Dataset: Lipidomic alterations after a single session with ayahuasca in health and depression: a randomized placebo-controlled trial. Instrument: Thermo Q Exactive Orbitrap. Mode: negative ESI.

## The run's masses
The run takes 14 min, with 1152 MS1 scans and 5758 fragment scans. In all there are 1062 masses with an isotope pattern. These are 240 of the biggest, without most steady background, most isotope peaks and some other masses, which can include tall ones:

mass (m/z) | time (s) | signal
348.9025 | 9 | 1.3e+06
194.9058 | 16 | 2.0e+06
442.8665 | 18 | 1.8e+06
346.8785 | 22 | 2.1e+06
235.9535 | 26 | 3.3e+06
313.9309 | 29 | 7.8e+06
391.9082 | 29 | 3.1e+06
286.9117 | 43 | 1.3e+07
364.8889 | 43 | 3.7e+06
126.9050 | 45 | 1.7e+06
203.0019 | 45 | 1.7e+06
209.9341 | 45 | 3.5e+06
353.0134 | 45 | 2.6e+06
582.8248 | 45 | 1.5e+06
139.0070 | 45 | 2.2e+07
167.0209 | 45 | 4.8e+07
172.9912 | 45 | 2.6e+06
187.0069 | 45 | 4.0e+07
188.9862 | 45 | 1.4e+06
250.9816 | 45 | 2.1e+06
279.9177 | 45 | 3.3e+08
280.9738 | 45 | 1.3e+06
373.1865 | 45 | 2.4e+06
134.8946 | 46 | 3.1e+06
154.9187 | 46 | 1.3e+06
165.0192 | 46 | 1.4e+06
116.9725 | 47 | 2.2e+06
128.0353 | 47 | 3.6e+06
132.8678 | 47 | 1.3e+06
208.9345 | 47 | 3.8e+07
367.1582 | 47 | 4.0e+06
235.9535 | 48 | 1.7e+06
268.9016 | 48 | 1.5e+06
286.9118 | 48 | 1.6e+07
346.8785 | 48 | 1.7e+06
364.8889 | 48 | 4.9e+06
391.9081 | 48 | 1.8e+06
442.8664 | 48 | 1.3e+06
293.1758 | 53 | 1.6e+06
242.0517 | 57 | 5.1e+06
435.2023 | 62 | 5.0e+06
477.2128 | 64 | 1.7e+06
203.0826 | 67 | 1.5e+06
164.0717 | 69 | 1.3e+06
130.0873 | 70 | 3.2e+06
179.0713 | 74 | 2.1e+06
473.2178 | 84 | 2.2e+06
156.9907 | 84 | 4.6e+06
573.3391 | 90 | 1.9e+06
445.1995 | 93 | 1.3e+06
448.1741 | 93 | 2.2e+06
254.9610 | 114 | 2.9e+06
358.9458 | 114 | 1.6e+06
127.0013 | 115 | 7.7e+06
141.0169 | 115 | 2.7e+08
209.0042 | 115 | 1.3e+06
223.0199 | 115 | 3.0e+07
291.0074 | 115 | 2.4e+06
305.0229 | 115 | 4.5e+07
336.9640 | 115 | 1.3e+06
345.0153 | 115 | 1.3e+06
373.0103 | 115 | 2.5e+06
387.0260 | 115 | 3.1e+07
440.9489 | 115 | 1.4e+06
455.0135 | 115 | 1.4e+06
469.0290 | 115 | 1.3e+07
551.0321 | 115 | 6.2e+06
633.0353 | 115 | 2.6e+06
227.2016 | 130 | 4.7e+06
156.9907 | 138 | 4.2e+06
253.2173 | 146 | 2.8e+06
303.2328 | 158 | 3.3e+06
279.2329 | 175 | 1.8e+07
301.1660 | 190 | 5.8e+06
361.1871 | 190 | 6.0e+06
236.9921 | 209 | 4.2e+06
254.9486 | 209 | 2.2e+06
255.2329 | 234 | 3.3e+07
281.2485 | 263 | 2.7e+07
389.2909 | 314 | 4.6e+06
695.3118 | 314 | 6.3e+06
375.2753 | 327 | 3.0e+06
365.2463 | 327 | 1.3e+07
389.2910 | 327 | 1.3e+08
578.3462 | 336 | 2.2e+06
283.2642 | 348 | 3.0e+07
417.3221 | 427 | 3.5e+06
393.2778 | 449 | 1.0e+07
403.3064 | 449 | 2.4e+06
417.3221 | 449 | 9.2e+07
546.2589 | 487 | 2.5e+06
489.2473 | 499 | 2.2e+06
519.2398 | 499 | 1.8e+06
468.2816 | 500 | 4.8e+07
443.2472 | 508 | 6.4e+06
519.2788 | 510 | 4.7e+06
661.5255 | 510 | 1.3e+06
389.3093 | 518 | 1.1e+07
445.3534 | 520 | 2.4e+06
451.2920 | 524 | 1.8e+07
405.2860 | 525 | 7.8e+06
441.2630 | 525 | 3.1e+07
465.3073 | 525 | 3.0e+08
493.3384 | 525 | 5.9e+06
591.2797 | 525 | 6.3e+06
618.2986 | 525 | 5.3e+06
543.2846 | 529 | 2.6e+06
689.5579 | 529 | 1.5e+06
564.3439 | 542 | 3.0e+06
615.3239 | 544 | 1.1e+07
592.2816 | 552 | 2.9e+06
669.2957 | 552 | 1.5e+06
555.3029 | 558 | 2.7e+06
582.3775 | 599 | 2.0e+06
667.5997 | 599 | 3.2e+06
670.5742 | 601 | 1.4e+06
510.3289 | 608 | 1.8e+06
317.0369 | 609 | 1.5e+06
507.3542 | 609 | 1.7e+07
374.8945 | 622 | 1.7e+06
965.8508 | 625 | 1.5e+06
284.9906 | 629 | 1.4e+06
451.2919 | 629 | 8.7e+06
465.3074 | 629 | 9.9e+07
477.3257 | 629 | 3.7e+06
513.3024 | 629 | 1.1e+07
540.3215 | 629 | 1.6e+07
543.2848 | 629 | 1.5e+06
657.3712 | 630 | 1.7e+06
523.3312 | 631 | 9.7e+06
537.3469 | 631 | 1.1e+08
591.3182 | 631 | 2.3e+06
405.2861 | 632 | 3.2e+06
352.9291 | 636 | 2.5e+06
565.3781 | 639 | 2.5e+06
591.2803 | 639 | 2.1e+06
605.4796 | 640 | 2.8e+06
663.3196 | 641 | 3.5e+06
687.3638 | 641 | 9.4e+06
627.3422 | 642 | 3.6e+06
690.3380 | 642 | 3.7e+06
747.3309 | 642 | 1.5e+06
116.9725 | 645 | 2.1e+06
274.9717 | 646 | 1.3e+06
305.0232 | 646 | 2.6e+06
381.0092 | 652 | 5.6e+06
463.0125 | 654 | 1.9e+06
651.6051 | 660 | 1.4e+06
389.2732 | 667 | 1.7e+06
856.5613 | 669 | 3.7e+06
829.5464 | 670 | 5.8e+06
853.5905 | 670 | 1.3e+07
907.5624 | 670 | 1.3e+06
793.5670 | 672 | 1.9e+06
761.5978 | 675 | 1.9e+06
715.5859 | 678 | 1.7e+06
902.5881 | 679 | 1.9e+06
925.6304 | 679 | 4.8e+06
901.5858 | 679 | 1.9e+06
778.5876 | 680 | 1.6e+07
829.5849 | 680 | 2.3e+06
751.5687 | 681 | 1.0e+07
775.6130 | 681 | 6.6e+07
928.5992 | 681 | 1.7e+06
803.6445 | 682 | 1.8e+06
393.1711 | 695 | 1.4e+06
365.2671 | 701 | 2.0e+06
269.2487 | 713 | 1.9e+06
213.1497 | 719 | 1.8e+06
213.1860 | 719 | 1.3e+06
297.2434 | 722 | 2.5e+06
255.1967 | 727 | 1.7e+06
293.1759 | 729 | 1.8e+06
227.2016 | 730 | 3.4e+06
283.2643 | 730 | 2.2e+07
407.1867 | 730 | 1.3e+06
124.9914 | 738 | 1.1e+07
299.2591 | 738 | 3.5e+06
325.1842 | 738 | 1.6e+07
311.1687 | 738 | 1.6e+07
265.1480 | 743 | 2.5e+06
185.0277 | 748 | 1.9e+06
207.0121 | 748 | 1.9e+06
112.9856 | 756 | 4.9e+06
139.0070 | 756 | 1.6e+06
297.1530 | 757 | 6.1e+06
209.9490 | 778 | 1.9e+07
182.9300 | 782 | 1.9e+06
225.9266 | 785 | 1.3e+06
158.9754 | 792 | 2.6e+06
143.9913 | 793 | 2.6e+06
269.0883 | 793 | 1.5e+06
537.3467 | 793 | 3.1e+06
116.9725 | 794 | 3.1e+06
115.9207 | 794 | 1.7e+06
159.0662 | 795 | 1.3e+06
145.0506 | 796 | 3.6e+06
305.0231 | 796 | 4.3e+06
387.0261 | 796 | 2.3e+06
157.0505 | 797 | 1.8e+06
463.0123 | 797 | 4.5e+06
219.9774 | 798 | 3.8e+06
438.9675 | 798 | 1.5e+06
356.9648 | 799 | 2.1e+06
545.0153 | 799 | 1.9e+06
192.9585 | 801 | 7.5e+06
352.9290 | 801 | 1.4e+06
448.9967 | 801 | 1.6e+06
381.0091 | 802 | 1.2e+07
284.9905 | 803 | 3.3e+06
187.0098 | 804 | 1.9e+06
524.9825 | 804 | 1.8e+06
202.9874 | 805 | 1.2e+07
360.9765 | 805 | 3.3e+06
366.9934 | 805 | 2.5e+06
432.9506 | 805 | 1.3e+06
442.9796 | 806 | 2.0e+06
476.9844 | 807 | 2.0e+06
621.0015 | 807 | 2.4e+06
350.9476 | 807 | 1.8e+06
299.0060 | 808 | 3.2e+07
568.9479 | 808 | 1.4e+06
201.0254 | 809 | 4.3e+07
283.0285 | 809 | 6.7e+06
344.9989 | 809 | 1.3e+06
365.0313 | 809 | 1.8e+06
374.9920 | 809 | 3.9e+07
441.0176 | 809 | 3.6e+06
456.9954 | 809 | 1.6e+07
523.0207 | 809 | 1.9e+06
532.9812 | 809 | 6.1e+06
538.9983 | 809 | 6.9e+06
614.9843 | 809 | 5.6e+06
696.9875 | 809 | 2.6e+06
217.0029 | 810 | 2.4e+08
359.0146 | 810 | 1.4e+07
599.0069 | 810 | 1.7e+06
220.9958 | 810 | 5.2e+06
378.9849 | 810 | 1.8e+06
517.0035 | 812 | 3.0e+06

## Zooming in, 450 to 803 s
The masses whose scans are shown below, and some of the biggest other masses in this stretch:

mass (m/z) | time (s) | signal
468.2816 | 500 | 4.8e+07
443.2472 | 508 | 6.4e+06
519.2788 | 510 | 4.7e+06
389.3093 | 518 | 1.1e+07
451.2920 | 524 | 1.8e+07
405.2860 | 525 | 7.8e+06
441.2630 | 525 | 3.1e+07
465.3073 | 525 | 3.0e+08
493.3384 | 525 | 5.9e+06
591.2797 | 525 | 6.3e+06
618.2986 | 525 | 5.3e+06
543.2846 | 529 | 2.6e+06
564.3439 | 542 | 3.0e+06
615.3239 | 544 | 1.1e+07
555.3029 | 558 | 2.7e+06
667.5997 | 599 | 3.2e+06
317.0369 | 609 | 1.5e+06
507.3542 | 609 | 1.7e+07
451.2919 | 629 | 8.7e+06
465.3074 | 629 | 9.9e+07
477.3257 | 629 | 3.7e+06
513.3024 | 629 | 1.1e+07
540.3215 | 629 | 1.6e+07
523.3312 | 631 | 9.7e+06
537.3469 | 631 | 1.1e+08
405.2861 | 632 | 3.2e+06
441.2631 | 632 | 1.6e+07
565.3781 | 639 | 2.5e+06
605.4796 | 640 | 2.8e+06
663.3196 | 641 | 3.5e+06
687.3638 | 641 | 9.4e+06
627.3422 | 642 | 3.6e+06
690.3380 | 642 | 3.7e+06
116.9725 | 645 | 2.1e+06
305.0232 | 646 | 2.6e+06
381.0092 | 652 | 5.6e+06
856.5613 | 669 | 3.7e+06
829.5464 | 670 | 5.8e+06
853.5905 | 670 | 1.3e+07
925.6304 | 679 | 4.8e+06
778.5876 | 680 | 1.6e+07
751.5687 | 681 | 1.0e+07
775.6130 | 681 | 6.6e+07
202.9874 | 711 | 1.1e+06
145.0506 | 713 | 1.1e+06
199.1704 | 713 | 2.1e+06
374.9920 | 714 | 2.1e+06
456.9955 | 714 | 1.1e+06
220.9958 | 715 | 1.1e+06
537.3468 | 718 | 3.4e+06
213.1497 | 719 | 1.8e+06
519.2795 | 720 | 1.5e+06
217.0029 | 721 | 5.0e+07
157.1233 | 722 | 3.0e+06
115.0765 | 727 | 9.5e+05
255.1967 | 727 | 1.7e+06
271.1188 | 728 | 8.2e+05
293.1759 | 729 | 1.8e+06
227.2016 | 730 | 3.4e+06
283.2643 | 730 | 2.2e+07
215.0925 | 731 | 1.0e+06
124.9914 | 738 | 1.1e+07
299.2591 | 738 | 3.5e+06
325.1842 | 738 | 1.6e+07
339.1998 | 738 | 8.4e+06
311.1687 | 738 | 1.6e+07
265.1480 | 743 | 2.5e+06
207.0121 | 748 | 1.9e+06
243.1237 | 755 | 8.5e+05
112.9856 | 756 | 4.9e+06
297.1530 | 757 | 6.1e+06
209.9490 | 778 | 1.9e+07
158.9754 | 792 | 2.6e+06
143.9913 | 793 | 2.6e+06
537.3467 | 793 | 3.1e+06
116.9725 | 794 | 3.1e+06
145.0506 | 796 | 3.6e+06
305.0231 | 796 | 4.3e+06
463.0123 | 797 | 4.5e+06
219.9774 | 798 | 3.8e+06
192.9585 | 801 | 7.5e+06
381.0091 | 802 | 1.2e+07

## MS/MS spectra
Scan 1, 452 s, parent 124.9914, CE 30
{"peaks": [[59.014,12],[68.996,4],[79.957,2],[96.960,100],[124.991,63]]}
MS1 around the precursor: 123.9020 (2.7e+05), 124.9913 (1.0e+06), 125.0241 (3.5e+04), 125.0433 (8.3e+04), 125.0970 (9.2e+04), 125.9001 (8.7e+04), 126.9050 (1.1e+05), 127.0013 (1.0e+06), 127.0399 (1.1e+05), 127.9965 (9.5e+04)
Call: Likely Ethyl sulfate, CCOS(=O)(=O)O (C2H6O4S, [M-H]-). Likely class: Organic sulfuric acids and derivatives.
Annotated peaks: 59.014 C2H3O2- (loss of H2O2S); 96.960 HO4S- hydrogen sulfate; 124.991 C2H5O4S- (precursor)
Candidates for C2H6O4S [M-H]-, with the chance of each: Ethyl sulfate, CCOS(=O)(=O)O 88%; other 12%

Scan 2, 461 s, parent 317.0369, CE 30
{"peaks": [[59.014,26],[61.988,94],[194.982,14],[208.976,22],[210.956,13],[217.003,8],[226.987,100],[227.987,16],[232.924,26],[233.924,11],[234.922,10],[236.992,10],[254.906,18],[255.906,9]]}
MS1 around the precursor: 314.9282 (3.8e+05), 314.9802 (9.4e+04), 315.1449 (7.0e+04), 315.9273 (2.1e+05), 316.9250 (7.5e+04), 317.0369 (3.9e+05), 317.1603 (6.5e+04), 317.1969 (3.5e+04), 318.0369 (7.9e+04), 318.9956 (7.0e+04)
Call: Likely inorganic or metal-containing ion.

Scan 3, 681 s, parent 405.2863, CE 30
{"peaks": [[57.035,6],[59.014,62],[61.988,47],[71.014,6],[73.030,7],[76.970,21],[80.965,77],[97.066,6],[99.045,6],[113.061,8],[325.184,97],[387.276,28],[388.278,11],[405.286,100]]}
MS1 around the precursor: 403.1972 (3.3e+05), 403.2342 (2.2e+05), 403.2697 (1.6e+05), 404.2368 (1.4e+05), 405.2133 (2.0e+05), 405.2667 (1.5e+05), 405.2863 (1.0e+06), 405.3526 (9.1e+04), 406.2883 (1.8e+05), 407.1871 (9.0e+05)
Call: Neutral losses: H2O to 387.276. Low-mass fragments fit 113.061 C6H9O2-, 99.045 C5H7O2-, 97.066 C6H9O-, 73.030 C3H5O2-, 71.014 C3H3O2-, 59.014 C2H3O2-, 57.035 C3H5O-. Formula: undetermined. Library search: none.

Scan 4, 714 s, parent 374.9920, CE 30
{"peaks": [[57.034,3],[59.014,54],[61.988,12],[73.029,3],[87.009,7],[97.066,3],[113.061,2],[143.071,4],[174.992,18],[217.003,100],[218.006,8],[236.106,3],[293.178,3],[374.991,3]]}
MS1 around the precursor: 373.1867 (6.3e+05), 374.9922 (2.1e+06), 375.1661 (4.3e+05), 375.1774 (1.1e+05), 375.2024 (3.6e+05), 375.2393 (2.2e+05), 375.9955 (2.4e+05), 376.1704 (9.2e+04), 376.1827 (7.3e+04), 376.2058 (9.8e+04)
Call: Low-mass fragments fit 87.009 C3H3O3-, 59.014 C2H3O2-. Formula: undetermined. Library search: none.

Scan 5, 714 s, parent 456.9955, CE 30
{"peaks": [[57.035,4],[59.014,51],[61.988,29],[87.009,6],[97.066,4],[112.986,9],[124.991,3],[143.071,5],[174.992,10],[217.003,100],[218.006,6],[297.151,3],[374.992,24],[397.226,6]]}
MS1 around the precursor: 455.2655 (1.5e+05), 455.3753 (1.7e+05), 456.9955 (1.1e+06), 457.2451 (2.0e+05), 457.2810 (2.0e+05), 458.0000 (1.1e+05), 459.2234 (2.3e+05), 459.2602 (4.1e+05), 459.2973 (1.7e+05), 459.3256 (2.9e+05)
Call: Likely metal adduct ion.

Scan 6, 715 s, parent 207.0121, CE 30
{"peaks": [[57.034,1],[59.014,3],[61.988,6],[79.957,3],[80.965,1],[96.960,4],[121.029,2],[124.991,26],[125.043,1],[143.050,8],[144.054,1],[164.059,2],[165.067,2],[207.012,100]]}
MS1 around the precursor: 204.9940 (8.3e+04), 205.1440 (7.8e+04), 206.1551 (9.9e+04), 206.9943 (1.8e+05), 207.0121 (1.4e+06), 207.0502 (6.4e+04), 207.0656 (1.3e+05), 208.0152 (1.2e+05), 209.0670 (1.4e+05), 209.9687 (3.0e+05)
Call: Composition C10H7O3S-; not identified further.

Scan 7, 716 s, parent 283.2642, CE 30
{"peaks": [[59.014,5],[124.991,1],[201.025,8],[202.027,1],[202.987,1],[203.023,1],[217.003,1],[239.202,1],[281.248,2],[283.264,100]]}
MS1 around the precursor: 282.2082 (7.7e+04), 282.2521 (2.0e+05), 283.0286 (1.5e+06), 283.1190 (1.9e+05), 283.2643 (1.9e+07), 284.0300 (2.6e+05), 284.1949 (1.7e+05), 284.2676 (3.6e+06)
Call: Ion C18H35O2-, likely [M-H]- of C18H36O2; structure open.

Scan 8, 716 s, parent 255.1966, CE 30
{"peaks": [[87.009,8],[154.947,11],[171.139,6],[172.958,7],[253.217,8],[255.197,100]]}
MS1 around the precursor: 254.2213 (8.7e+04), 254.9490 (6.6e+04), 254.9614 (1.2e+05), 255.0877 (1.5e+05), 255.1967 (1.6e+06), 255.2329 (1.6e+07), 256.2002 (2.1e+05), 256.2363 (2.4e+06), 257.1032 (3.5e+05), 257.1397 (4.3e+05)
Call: Composition C15H27O3-; not identified further. A better scan would help confirm this. The spectrum may be mixed.

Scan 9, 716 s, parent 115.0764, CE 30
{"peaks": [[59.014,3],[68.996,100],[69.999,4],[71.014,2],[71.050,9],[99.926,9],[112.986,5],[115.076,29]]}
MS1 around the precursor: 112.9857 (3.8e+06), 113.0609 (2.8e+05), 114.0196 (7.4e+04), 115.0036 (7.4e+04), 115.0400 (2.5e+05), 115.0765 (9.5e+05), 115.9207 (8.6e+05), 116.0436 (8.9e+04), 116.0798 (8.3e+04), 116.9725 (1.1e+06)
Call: Ion C6H11O2-, likely [M-H]- of C6H12O2; structure open. Much of the strong signal is not assigned to this ion.

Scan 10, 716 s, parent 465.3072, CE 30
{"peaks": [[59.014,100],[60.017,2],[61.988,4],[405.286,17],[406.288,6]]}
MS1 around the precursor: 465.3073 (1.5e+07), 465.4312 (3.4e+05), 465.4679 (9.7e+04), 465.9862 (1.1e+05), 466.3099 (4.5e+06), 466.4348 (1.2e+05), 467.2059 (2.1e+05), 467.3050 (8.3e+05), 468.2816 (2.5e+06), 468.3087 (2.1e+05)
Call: Neutral losses: C2H4O2 to 405.286. Low-mass fragments fit 59.014 C2H3O2-. Formula: undetermined. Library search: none.

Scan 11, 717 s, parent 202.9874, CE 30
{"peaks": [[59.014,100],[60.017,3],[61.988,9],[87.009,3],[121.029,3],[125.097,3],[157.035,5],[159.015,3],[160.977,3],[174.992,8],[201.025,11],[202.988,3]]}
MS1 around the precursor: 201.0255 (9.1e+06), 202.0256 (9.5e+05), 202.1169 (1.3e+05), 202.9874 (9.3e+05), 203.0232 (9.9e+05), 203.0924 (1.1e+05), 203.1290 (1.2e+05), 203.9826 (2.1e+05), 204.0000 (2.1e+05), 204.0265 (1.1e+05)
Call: Low-mass fragments fit 59.014 C2H3O2-. Ranked ion formulas (unconfirmed): C3H9O6P2-, score 0.23. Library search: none. The spectrum may be mixed.

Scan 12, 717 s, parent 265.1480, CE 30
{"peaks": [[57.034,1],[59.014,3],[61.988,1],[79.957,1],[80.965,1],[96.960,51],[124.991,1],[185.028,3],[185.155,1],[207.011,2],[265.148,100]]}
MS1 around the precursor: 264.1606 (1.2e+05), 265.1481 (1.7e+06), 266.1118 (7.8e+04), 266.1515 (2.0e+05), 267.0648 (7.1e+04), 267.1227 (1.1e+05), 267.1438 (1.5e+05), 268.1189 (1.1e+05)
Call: Tentatively Dodecyl sulfate, CCCCCCCCCCCCOS(=O)(=O)O or a related isomer (C12H26O4S, [M-H]-). Likely class: Organic sulfuric acids and derivatives.
Annotated peaks: 59.014 C2H3O2-; 96.960 HO4S-; 265.148 C12H25O4S- (precursor)

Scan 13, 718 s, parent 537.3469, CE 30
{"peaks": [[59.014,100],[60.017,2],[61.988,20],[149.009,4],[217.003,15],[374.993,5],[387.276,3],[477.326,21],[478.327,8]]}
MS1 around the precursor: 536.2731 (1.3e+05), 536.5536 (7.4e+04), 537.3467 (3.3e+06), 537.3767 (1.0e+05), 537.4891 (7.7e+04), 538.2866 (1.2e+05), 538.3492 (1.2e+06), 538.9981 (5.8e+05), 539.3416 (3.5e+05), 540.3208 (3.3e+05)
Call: Neutral losses: C2H4O2 to 477.326. Low-mass fragments fit 59.014 C2H3O2-. Formula: undetermined. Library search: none.

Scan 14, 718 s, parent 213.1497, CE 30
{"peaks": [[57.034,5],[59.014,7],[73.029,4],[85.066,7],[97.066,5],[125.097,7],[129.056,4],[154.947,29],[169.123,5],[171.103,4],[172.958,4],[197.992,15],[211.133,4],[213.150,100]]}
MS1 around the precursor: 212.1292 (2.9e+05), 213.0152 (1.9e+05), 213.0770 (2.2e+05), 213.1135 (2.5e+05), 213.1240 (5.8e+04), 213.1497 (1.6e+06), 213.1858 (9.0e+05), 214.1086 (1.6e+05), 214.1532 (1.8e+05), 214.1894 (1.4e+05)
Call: Best ion formula, uncertain: C12H21O3-.

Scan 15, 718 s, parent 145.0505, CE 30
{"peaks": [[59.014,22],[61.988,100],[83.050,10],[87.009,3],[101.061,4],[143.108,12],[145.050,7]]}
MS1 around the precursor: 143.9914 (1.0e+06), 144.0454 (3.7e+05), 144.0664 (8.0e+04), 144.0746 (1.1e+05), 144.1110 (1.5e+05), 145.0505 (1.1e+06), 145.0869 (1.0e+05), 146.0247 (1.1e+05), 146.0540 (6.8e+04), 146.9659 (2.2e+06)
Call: Composition C6H9O4-; not identified further. Much of the strong signal is not assigned to this ion.

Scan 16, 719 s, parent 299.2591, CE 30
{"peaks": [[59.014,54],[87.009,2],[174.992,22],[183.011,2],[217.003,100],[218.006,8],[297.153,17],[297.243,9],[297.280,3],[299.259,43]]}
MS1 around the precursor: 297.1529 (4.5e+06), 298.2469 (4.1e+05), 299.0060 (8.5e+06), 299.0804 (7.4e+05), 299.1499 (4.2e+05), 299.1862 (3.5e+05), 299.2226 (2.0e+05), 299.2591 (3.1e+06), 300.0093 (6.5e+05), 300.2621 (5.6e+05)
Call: Best ion formula, uncertain: C18H35O3-. Much of the strong signal is not assigned to this ion. The spectrum may be mixed.

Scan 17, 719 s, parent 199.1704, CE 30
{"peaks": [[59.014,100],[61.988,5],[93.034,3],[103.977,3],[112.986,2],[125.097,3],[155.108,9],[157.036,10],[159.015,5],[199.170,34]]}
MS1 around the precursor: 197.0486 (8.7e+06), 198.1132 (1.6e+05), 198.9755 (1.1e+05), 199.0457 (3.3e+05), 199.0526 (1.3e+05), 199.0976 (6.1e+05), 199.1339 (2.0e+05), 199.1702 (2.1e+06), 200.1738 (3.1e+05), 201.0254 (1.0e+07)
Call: Ion C12H23O2-, likely [M-H]- of C12H24O2; structure open.
Annotated peaks: 59.014 C2H3O2-; 155.108 C9H15O2- (loss of C3H8); 199.170 C12H23O2- (precursor)

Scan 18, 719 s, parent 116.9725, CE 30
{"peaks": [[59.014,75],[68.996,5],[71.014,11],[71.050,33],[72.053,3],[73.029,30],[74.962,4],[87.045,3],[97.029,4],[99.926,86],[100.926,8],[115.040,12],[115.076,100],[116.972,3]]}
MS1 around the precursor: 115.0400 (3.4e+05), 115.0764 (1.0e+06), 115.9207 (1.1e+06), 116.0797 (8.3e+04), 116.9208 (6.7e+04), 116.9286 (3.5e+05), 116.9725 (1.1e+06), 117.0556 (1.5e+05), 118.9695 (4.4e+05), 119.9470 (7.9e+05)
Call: Formula: undetermined. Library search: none.

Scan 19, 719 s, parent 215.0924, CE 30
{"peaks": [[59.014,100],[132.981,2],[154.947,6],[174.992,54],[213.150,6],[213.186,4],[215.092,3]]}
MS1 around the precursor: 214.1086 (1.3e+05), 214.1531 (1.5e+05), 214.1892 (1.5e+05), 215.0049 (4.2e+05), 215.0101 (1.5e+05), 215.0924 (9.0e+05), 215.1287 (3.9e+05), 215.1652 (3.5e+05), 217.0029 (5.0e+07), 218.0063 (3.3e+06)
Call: Best ion formula, uncertain: C10H15O5-. The spectrum may be mixed.
Annotated peaks: 59.014 C2H3O2-; 215.092 C10H15O5- (precursor)

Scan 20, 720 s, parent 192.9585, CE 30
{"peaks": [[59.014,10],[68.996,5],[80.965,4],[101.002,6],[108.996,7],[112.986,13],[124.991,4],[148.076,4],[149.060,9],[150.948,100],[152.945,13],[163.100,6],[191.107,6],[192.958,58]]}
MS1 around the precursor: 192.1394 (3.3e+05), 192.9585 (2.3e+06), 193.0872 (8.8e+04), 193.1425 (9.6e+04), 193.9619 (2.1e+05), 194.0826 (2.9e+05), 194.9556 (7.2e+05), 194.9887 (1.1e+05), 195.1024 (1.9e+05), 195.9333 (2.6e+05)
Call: Reads as calcium adduct ion (CaC4H6O4Cl-).

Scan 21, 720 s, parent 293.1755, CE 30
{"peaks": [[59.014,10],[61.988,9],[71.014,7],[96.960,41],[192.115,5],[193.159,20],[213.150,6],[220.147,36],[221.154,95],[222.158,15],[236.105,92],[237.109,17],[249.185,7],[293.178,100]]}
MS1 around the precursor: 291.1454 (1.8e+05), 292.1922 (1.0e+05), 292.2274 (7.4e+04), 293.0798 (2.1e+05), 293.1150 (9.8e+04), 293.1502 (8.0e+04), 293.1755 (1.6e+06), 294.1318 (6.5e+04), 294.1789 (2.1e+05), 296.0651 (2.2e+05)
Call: Low-mass fragments fit 71.014 C3H3O2-, 59.014 C2H3O2-. Formula: undetermined. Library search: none.

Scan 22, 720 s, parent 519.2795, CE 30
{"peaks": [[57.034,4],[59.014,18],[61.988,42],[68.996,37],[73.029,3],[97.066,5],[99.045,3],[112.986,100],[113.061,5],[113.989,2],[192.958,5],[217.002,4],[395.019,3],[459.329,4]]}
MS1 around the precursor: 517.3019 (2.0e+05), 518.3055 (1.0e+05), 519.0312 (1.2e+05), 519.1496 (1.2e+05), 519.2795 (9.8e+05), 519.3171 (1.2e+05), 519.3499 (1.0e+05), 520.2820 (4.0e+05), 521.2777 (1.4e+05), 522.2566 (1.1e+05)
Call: Low-mass fragments fit 97.066 C6H9O-, 59.014 C2H3O2-. Formula: undetermined. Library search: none.

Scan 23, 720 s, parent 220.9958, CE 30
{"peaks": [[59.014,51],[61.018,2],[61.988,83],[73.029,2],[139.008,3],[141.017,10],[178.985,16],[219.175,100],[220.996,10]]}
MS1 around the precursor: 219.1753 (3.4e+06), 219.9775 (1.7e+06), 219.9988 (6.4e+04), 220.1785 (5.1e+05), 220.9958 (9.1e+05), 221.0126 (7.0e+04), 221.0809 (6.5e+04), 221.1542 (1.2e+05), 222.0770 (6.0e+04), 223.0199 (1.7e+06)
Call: Neutral losses: C2H2O to 178.985. Low-mass fragments fit 59.014 C2H3O2-. Formula: undetermined. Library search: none.

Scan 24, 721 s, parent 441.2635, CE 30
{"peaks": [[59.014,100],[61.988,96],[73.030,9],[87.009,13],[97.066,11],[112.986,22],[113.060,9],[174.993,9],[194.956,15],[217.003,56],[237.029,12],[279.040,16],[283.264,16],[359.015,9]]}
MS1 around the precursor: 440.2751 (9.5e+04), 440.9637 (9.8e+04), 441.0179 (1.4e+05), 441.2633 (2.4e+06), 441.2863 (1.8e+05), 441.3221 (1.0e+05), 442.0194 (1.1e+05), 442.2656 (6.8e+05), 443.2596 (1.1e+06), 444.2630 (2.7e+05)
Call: Low-mass fragments fit 113.060 C6H9O2-, 97.066 C6H9O-, 87.009 C3H3O3-, 73.030 C3H5O2-, 59.014 C2H3O2-. Formula: undetermined. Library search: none.

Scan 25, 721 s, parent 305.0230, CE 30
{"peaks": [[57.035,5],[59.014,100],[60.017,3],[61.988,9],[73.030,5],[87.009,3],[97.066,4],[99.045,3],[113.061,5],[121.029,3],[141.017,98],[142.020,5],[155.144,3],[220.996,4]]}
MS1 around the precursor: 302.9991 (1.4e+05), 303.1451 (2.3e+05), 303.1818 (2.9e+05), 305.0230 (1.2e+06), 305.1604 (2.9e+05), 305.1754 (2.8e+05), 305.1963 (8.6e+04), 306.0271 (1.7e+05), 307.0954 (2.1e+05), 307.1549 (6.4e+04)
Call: Reads as salt cluster ion (C8H12O8Na3-).

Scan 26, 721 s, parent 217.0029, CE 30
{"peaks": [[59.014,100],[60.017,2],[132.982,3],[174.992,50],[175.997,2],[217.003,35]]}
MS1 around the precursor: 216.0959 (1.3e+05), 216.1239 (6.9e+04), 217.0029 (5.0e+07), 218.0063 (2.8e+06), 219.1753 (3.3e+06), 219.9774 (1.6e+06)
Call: Neutral losses: C2H2O to 174.992. Low-mass fragments fit 59.014 C2H3O2-. Formula: undetermined. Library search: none.

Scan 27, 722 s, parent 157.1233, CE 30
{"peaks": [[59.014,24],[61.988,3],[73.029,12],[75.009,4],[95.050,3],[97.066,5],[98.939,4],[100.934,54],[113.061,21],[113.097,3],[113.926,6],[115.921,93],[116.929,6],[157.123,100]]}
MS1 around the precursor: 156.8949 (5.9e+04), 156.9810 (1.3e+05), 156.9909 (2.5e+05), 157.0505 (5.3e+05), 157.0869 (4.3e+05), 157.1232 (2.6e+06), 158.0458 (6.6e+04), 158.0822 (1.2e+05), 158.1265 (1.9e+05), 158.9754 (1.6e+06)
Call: Best ion formula, uncertain: C9H17O2-.

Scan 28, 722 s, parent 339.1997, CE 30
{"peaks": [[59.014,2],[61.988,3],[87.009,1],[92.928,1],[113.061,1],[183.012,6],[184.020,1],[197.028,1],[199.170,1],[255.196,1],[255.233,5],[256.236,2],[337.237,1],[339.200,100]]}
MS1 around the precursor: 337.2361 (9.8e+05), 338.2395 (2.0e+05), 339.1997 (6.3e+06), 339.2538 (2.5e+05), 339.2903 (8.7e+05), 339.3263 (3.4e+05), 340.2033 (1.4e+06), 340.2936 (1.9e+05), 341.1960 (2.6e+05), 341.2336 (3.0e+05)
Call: Reads as magnesium adduct ion (MgC15H32O5Na-).

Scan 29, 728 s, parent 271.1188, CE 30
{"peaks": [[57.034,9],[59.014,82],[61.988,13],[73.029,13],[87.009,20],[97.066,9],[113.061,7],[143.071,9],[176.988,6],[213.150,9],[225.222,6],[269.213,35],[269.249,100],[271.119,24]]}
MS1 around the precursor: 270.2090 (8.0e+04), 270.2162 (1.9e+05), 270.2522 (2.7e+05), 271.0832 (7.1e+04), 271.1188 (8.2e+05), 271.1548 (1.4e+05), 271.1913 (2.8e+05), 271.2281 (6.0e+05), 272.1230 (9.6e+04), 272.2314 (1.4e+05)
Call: Best ion formula, uncertain: C13H19O6-. The spectrum may be mixed.

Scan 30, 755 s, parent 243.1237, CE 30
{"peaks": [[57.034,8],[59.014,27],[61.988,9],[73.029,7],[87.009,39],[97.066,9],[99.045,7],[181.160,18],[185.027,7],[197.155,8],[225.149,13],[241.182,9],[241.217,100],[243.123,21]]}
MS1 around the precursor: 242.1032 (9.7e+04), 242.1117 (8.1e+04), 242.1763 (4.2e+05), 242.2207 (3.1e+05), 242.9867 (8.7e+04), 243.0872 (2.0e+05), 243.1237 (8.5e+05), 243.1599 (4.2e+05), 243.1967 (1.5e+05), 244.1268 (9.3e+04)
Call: Best ion formula, uncertain: C12H19O5-. The spectrum may be mixed.

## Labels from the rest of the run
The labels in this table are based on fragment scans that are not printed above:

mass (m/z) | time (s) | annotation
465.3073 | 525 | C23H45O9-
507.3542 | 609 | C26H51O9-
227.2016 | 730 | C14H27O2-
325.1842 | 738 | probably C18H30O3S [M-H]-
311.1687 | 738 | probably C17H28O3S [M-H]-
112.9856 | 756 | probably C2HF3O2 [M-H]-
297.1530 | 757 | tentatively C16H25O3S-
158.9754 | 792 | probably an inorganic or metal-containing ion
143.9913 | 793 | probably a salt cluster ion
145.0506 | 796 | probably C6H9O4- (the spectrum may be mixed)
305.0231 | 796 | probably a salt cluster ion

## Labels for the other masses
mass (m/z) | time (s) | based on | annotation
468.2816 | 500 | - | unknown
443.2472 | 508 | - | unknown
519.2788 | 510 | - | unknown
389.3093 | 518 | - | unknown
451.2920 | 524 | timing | probably [M+HCOO]- of the molecule that gives 465.3073 (C21H42O7)
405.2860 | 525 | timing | probably [M-H]- of the molecule that gives 465.3073 (C21H42O7)
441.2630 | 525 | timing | probably [M+Cl]- of the molecule that gives 465.3073 (C21H42O7)
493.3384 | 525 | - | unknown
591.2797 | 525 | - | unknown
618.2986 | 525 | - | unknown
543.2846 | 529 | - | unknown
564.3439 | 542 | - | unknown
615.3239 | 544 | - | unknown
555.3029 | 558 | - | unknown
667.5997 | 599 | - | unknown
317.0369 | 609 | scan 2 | probably an inorganic or metal-containing ion
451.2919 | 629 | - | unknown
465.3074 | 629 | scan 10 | unknown
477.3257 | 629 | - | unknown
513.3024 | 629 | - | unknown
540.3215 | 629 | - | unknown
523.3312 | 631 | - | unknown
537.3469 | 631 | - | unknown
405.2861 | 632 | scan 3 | unknown
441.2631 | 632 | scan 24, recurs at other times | unknown (perhaps background, or a peak's tail)
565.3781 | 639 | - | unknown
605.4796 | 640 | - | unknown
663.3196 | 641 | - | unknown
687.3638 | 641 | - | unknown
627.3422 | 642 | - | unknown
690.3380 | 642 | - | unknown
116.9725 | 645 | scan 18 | unknown
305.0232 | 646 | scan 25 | probably a salt cluster ion
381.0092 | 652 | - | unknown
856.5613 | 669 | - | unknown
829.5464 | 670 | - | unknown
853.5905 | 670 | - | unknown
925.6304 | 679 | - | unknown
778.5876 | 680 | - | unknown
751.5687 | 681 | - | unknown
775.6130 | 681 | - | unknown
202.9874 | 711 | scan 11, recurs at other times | unknown (perhaps background, or a peak's tail)
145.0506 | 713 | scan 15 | probably C6H9O4- (the spectrum may be mixed)
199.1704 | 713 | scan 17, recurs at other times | probably C12H24O2 [M-H]- (perhaps background, or a peak's tail)
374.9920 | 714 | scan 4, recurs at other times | unknown (perhaps background, or a peak's tail)
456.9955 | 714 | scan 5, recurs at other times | probably a metal adduct ion (perhaps background, or a peak's tail)
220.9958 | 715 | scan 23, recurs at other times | unknown (perhaps background, or a peak's tail)
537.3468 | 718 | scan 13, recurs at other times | unknown (perhaps background, or a peak's tail)
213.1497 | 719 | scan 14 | tentatively C12H21O3-
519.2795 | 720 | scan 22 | unknown
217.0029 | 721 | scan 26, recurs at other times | unknown (perhaps background, or a peak's tail)
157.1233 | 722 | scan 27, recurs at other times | tentatively C9H17O2- (perhaps background, or a peak's tail)
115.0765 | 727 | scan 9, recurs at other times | probably C6H12O2 [M-H]- (the spectrum may be mixed) (perhaps background, or a peak's tail)
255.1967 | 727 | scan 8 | probably C15H27O3- (the spectrum may be mixed)
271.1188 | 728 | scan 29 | tentatively C13H19O6- (the spectrum may be mixed)
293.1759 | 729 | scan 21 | unknown
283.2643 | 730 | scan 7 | probably C18H36O2 [M-H]-
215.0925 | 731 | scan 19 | tentatively C10H15O5- (the spectrum may be mixed)
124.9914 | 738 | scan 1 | likely Ethyl sulfate, C2H6O4S [M-H]-
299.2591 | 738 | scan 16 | tentatively C18H35O3- (the spectrum may be mixed)
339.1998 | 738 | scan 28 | probably a magnesium adduct ion
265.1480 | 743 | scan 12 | tentatively Dodecyl sulfate or an isomer, C12H26O4S [M-H]-, usually a lab contaminant
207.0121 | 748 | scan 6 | probably C10H7O3S-
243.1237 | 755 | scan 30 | tentatively C12H19O5- (the spectrum may be mixed)
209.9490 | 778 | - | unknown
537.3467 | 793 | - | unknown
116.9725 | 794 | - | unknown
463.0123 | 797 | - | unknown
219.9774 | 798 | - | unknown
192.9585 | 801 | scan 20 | probably a calcium adduct ion
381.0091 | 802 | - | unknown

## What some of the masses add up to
- At 525 s, 4 masses probably come from one molecule, C21H42O7: 465.3073 [M+CH3COO]-, 405.2860 [M-H]-, 451.2920 [M+HCOO]- and 441.2630 [M+Cl]-.